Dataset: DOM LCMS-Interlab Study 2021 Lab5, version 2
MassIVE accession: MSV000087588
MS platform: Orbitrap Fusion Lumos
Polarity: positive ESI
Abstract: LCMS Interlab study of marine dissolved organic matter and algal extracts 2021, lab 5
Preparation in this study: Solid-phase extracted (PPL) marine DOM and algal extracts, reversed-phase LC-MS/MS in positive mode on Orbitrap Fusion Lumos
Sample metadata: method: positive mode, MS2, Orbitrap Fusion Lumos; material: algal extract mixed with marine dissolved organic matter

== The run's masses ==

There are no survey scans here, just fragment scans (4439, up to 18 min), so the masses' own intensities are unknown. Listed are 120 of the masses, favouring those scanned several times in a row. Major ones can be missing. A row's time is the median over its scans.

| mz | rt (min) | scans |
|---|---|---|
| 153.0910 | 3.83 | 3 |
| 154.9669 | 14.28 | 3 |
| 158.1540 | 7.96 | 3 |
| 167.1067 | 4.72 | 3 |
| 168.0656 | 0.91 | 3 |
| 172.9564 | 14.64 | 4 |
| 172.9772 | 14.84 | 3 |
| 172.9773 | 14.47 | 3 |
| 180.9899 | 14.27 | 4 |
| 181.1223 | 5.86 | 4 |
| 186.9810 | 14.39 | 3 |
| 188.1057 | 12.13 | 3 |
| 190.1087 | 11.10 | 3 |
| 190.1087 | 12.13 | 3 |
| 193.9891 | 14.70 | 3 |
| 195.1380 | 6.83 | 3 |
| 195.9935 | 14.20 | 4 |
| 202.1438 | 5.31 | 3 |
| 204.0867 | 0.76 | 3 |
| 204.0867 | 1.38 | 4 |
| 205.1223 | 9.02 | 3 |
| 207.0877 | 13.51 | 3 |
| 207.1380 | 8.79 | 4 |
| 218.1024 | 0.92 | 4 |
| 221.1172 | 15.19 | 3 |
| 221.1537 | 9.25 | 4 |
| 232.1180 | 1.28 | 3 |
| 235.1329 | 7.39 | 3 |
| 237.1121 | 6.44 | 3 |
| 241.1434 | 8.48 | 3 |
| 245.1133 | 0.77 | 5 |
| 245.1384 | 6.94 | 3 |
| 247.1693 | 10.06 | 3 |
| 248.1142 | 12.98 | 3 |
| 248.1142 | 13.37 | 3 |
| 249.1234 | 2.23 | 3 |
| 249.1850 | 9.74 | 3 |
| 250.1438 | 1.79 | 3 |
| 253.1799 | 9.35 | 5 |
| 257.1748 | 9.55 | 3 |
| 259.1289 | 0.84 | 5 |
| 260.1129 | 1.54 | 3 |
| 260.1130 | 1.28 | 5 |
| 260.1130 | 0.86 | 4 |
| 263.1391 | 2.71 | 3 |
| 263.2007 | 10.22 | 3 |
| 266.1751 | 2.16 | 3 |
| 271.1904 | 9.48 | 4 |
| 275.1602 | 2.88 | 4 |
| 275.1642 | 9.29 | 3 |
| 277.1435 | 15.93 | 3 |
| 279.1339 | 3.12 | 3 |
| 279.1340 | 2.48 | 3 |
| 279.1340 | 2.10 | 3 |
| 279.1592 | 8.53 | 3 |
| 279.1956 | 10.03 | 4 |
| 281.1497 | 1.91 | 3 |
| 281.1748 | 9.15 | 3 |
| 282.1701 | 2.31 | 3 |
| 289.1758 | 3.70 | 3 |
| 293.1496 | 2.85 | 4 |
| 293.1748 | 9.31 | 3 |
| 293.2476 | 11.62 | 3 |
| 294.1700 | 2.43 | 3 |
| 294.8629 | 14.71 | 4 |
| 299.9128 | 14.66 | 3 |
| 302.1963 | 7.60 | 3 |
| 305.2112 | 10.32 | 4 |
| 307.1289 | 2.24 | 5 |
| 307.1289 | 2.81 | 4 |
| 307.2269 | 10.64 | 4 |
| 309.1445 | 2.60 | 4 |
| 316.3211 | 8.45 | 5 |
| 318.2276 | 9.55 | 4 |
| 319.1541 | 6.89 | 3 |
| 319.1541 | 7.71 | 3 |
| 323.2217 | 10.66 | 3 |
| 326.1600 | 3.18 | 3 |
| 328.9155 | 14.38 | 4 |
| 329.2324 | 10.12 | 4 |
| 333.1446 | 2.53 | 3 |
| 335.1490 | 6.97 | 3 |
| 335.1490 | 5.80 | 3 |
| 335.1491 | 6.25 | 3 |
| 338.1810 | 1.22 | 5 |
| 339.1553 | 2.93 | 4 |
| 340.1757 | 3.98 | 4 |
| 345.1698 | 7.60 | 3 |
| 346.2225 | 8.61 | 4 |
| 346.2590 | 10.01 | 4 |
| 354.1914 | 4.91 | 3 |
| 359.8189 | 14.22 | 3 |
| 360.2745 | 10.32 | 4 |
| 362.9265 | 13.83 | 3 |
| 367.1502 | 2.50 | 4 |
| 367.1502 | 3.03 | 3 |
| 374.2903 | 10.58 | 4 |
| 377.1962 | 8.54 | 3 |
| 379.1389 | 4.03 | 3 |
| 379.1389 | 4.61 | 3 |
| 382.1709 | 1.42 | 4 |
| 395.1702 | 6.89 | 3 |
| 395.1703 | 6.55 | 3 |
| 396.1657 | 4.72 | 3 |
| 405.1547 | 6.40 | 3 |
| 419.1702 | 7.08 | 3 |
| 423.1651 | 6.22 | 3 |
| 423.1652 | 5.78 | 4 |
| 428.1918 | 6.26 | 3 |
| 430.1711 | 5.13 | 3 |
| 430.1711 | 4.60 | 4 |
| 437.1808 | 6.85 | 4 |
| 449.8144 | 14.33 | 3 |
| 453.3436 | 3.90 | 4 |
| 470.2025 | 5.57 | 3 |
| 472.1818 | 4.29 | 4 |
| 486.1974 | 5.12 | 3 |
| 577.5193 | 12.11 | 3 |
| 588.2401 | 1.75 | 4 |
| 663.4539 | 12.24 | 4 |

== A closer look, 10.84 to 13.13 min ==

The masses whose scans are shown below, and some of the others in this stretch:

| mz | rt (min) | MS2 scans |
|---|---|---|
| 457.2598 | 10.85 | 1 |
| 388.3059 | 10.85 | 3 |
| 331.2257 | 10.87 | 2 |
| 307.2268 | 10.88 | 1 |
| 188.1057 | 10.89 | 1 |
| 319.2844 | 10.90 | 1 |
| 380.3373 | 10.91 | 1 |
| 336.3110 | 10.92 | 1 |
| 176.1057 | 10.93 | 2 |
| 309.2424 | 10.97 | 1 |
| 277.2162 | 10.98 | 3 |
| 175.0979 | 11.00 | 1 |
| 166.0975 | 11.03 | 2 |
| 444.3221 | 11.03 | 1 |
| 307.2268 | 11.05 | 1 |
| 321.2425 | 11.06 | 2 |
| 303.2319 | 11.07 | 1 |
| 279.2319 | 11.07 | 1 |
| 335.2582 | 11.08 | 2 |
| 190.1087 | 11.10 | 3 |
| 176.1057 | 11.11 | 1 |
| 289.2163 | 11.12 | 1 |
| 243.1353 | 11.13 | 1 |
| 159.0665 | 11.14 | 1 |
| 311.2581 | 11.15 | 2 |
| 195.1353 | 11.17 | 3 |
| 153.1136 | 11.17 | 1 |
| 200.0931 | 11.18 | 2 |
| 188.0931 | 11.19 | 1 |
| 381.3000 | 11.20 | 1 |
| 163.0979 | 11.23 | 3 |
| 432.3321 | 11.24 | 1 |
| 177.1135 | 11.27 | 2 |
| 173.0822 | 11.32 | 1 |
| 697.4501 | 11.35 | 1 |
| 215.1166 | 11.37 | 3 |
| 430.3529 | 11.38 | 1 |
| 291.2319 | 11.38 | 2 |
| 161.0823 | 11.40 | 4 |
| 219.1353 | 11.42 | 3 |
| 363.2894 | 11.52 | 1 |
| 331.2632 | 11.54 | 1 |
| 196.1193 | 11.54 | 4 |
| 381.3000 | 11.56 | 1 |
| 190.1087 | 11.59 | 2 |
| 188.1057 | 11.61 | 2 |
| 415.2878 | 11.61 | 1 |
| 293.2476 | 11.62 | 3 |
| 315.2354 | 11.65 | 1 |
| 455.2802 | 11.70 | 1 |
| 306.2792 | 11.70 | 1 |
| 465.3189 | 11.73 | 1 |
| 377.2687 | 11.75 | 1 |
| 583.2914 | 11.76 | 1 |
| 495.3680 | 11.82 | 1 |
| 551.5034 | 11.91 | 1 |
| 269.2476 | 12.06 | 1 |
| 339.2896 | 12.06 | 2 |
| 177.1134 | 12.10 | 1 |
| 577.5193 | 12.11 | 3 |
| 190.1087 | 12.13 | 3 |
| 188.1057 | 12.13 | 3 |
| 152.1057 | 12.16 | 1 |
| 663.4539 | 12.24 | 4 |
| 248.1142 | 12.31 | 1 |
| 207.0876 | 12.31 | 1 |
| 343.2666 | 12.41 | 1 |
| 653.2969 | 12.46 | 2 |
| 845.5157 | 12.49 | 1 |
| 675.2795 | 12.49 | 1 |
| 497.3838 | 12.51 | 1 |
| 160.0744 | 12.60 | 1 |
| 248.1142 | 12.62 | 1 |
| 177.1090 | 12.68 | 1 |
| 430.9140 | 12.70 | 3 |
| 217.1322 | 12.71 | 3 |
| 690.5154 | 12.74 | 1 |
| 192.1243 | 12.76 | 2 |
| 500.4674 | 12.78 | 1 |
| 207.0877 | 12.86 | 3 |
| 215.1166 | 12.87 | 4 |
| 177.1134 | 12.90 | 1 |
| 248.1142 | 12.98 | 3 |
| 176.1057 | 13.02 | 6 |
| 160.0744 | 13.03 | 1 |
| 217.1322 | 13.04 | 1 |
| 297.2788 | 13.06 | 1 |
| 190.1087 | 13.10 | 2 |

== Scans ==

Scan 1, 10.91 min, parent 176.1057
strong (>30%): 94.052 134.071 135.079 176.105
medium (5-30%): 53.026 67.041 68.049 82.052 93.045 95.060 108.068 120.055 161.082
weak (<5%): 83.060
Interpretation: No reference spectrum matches. No confident formula. Small ions: 161.082 C8H9N4+, 134.071 C7H8N3+, 120.055 C6H6N3+, 68.049 C4H6N+.

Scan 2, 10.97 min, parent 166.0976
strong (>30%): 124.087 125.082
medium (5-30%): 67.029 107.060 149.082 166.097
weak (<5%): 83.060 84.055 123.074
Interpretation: Best ion formula, uncertain: C8H12N3O+. A better scan would help confirm this. Some main peaks are unassigned, so the spectrum may be mixed.

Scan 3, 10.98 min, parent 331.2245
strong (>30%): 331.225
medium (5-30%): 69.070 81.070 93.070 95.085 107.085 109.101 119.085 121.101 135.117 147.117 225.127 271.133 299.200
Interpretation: Tentatively the lipid FA 18:3;O methyl ester (C19H32O3, [M+Na]+). Another ion of the same compound would help confirm this. (p = 0.70)

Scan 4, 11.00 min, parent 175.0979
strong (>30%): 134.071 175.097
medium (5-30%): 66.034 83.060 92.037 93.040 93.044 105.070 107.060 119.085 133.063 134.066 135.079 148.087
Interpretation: Assigned ions: 134.071 C7H8N3+, 93.044 C5H5N2+, 83.060 C4H7N2+. Ion formula C9H11N4+; adduct and structure open. (p = 0.99)

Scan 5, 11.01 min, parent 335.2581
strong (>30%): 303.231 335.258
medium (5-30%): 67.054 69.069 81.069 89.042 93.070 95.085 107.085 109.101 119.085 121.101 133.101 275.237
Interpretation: Fragment formulas: 303.231 C20H31O2+, 275.237 C19H31O+, 95.085 C7H11+, 81.069 C6H9+. C21H35O3+; most likely C21H34O3 as [M+H]+. No structure assigned. (p = 0.86)

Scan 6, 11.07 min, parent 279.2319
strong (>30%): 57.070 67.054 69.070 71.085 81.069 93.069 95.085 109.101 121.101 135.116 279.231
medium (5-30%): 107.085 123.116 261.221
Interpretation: Ion formula C18H31O2+; adduct and structure open. (p = 1.00)

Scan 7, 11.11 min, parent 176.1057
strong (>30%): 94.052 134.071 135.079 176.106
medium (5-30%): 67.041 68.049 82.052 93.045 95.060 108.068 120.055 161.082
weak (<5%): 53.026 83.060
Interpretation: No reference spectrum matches. No confident formula. Small ions: 161.082 C8H9N4+, 134.071 C7H8N3+, 120.055 C6H6N3+, 68.049 C4H6N+.

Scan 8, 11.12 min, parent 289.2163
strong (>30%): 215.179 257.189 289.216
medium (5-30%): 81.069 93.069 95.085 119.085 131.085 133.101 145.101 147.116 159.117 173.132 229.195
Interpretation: Ion formula C19H29O2+; adduct and structure open. (p = 1.00)

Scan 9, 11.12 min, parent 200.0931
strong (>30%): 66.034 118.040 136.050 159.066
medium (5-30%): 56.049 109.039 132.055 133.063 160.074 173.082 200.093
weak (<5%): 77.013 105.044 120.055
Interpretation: Assigned product ions: 118.040 C6H4N3+, 66.034 C4H4N+. Ion formula C10H10N5+; adduct and structure open. (p = 1.00)

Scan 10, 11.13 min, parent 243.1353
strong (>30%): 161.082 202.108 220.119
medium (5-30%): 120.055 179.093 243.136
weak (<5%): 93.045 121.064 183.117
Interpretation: Ion formula C12H15N6+; adduct and structure open. Another ion of the same compound would help confirm this. (p = 0.98)

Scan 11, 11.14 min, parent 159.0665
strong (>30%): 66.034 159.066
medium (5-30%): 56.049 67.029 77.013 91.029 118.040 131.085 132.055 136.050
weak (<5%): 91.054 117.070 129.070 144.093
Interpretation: C8H7N4+; most likely C8H6N4 as [M+H]+. No structure assigned. (p = 0.71)

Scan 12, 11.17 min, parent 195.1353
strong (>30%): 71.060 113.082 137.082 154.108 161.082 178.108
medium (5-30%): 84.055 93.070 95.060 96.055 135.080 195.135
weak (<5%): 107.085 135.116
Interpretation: Ion formula C8H15N6+; adduct and structure open. (p = 0.99)

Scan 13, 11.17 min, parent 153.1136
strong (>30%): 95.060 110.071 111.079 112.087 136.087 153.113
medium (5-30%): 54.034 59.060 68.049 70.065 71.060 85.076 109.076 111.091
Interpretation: Ion formula C7H13N4+; adduct and structure open. (p = 0.98)

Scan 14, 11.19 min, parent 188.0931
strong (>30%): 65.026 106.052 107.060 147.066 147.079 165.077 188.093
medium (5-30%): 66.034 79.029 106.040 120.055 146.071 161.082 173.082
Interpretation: Ion formula C9H10N5+; adduct and structure open. (p = 0.98)

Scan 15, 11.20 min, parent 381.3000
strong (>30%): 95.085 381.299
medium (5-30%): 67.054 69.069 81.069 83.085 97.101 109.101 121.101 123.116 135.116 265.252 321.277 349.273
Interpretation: Fragment formulas: 349.273 C22H37O3+, 109.101 C8H13+, 95.085 C7H11+, 83.085 C6H11+, 81.069 C6H9+, 69.069 C5H9+. Ion formula C23H41O4+; adduct and structure open. (p = 1.00)

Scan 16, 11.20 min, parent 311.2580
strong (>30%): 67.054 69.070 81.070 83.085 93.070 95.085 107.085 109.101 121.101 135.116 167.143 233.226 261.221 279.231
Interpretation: Fragments: 233.226 C17H29+, 121.101 C9H13+, 95.085 C7H11+, 81.070 C6H9+. Ion formula C19H35O3+; adduct and structure open. (p = 1.00)

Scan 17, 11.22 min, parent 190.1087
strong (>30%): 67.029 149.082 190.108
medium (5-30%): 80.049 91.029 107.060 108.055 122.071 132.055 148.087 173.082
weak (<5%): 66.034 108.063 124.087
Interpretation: Peaks explained: 149.082 C7H9N4+, 67.029 C3H3N2+. Ion formula C9H12N5+; adduct and structure open. (p = 0.99)

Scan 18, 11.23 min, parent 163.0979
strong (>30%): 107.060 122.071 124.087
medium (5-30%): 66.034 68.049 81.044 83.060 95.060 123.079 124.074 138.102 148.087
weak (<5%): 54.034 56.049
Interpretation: Ion formula C8H11N4+; adduct and structure open. (p = 0.95)

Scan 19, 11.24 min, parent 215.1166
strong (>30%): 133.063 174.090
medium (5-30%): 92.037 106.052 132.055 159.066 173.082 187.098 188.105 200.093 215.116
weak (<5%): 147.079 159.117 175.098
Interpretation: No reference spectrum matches. No confident formula. Small ions: 173.082 C9H9N4+, 159.066 C8H7N4+.

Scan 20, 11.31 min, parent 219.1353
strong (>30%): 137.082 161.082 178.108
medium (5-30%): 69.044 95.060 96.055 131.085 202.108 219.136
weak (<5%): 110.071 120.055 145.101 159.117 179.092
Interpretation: Assigned ions: 202.108 C10H12N5+, 178.108 C8H12N5+, 161.082 C8H9N4+, 137.082 C6H9N4+. Ion formula C10H15N6+; adduct and structure open. (p = 1.00)

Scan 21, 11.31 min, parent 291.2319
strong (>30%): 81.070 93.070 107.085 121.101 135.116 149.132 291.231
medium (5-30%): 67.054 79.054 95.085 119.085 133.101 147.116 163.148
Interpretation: Ion formula C19H31O2+; adduct and structure open. (p = 1.00)

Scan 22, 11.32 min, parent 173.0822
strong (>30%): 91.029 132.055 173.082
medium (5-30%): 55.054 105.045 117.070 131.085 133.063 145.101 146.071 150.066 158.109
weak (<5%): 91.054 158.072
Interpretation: Ion formula C9H9N4+; adduct and structure open. (p = 0.96)

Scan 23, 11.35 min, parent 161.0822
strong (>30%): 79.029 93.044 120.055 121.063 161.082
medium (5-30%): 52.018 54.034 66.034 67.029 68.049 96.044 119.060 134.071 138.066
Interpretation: Fragments: 134.071 C7H8N3+, 120.055 C6H6N3+, 93.044 C5H5N2+, 79.029 C4H3N2+. Ion formula C8H9N4+; adduct and structure open. (p = 1.00)

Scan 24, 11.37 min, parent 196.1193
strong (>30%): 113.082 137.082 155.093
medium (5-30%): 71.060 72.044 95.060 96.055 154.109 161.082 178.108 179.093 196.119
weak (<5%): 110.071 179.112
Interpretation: Ion formula C8H14N5O+; adduct and structure open. (p = 0.99)

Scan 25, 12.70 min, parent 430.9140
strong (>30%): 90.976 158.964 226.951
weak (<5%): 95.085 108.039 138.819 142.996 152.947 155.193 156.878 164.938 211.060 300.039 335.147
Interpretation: Likely salt cluster ion. (p = 0.80)

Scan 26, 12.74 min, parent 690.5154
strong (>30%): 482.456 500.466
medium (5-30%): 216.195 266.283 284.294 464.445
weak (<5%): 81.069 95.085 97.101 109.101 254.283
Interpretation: Likely the lipid HexCer 31:1;O4 (C37H71NO10, [M+H]+). (p = 0.80)

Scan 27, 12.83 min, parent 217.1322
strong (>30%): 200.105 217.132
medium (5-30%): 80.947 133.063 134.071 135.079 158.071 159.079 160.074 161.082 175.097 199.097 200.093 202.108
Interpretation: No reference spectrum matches. No confident formula. Mass differences fit NH3 to 200.105. Small ions: 161.082 C8H9N4+, 158.071 C9H8N3+.

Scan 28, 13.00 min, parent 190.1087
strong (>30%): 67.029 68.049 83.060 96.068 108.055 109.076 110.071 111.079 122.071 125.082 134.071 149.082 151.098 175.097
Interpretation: Ion formula C9H12N5+; adduct and structure open. A better scan would help confirm this. (p = 0.97)

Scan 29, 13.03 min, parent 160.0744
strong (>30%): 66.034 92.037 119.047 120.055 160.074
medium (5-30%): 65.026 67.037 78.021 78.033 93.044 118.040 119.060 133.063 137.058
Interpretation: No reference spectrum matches. No confident formula. Mass differences fit HCN to 133.063. Small ions: 120.055 C6H6N3+, 119.060 C7H7N2+, 118.040 C6H4N3+, 78.033 C5H4N+, 66.034 C4H4N+.

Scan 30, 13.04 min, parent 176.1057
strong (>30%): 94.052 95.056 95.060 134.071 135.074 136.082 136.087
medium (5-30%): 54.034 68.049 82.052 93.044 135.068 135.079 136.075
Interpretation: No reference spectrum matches. No confident formula. Small ions: 136.087 C7H10N3+, 134.071 C7H8N3+, 68.049 C4H6N+, 54.034 C3H4N+.

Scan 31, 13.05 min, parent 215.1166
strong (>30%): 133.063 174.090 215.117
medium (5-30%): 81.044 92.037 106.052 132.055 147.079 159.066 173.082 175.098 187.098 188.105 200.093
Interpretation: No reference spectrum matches. No confident formula. Mass differences fit HCN to 188.105. Small ions: 173.082 C9H9N4+, 159.066 C8H7N4+, 81.044 C4H5N2+.

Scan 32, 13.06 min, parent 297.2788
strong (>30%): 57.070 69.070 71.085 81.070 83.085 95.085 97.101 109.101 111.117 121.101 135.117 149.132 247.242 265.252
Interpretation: Fragments: 83.085 C6H11+, 69.070 C5H9+. Tentatively the lipid FA 18:1 methyl ester (C19H36O2, [M+H]+). (p = 0.65)

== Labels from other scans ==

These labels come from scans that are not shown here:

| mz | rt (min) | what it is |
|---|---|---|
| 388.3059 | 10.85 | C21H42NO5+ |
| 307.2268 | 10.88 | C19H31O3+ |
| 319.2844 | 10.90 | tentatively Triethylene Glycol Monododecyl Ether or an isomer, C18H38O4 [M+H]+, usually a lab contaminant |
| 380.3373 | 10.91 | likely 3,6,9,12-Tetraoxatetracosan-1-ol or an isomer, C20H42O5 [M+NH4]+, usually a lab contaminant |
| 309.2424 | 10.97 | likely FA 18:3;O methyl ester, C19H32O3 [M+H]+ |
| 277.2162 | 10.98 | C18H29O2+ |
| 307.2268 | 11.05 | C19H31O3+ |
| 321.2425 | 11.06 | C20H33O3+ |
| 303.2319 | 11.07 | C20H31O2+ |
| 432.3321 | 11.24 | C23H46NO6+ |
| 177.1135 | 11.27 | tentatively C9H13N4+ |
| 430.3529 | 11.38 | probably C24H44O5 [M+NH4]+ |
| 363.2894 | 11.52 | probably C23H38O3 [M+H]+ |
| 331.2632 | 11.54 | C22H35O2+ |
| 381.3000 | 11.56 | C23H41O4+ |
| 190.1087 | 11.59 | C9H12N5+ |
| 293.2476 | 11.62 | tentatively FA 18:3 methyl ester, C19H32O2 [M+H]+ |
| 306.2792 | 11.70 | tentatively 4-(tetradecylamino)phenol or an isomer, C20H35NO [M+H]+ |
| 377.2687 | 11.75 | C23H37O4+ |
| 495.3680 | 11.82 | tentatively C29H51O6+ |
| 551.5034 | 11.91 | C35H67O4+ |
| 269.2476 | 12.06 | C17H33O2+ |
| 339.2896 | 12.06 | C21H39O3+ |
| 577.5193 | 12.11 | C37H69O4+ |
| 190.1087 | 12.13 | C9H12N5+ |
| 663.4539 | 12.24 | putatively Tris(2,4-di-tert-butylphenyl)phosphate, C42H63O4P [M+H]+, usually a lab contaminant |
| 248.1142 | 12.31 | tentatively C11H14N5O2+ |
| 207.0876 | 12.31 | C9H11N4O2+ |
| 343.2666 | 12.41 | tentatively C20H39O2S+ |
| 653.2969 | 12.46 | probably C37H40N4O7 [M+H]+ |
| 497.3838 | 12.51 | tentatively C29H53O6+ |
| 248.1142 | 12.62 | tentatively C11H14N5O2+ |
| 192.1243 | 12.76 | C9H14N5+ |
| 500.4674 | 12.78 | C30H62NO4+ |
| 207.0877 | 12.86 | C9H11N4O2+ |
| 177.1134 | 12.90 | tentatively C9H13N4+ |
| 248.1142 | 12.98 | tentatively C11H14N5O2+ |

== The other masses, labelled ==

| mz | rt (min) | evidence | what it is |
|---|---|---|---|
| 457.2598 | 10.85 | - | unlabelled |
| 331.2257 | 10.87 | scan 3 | tentatively FA 18:3;O methyl ester, C19H32O3 [M+Na]+ |
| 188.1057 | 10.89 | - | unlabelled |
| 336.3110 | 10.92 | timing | probably [M+NH4]+ of the molecule that gives 319.2844 (tentatively Triethylene Glycol Monododecyl Ether or an isomer), usually a lab contaminant |
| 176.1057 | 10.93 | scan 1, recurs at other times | unlabelled (perhaps background, or a peak's tail) |
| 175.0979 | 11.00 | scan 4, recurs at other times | C9H11N4+ (perhaps background, or a peak's tail) |
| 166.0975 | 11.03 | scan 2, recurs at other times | tentatively C8H12N3O+ (the spectrum may be mixed) (perhaps background, or a peak's tail) |
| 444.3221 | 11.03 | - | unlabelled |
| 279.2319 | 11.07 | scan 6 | C18H31O2+ |
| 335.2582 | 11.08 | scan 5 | probably C21H34O3 [M+H]+ |
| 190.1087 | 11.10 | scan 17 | C9H12N5+ |
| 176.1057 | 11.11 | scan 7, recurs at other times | unlabelled (perhaps background, or a peak's tail) |
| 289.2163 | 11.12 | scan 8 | C19H29O2+ |
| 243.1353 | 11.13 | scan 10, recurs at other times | probably C12H15N6+ (perhaps background, or a peak's tail) |
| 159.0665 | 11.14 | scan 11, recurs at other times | probably C8H6N4 [M+H]+ (perhaps background, or a peak's tail) |
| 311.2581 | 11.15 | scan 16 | C19H35O3+ |
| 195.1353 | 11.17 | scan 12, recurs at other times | C8H15N6+ (perhaps background, or a peak's tail) |
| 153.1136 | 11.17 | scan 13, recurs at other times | C7H13N4+ (perhaps background, or a peak's tail) |
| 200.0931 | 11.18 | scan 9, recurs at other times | C10H10N5+ (perhaps background, or a peak's tail) |
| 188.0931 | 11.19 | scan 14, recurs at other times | C9H10N5+ (perhaps background, or a peak's tail) |
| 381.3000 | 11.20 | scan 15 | C23H41O4+ |
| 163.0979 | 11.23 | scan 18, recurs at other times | C8H11N4+ (perhaps background, or a peak's tail) |
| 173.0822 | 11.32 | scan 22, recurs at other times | C9H9N4+ (perhaps background, or a peak's tail) |
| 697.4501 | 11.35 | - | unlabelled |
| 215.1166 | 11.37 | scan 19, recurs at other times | unlabelled (perhaps background, or a peak's tail) |
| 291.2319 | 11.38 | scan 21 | C19H31O2+ |
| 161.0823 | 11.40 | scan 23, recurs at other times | C8H9N4+ (perhaps background, or a peak's tail) |
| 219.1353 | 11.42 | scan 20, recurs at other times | C10H15N6+ (perhaps background, or a peak's tail) |
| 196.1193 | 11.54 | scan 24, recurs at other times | C8H14N5O+ (perhaps background, or a peak's tail) |
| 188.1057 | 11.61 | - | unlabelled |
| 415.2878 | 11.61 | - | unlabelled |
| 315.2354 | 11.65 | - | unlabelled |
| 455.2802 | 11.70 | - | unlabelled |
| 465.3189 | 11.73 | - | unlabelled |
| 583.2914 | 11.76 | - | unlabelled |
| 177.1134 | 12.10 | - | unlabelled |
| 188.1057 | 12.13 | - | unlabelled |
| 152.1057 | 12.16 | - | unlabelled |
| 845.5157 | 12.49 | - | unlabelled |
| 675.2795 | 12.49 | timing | probably [M+Na]+ of the molecule that gives 653.2969 (C37H40N4O7) |
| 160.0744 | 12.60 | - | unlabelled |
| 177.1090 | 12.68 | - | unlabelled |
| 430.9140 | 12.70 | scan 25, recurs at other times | probably a salt cluster ion (perhaps background, or a peak's tail) |
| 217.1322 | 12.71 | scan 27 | unlabelled |
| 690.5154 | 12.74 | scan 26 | likely HexCer 31:1;O4, C37H71NO10 [M+H]+ |
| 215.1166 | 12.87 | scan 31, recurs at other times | unlabelled (perhaps background, or a peak's tail) |
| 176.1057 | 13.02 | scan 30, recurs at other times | unlabelled (perhaps background, or a peak's tail) |
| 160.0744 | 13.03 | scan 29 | unlabelled |
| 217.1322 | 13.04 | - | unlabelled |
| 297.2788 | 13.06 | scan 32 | tentatively FA 18:1 methyl ester, C19H36O2 [M+H]+ |
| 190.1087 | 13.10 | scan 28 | probably C9H12N5+ |

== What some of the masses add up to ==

- At 10.90 min, 2 masses probably come from one molecule, tentatively Triethylene Glycol Monododecyl Ether or an isomer (C18H38O4), usually a lab contaminant: 319.2844 [M+H]+ and 336.3110 [M+NH4]+.
- At 12.46 min, 2 masses probably come from one molecule, C37H40N4O7: 653.2969 [M+H]+ and 675.2795 [M+Na]+.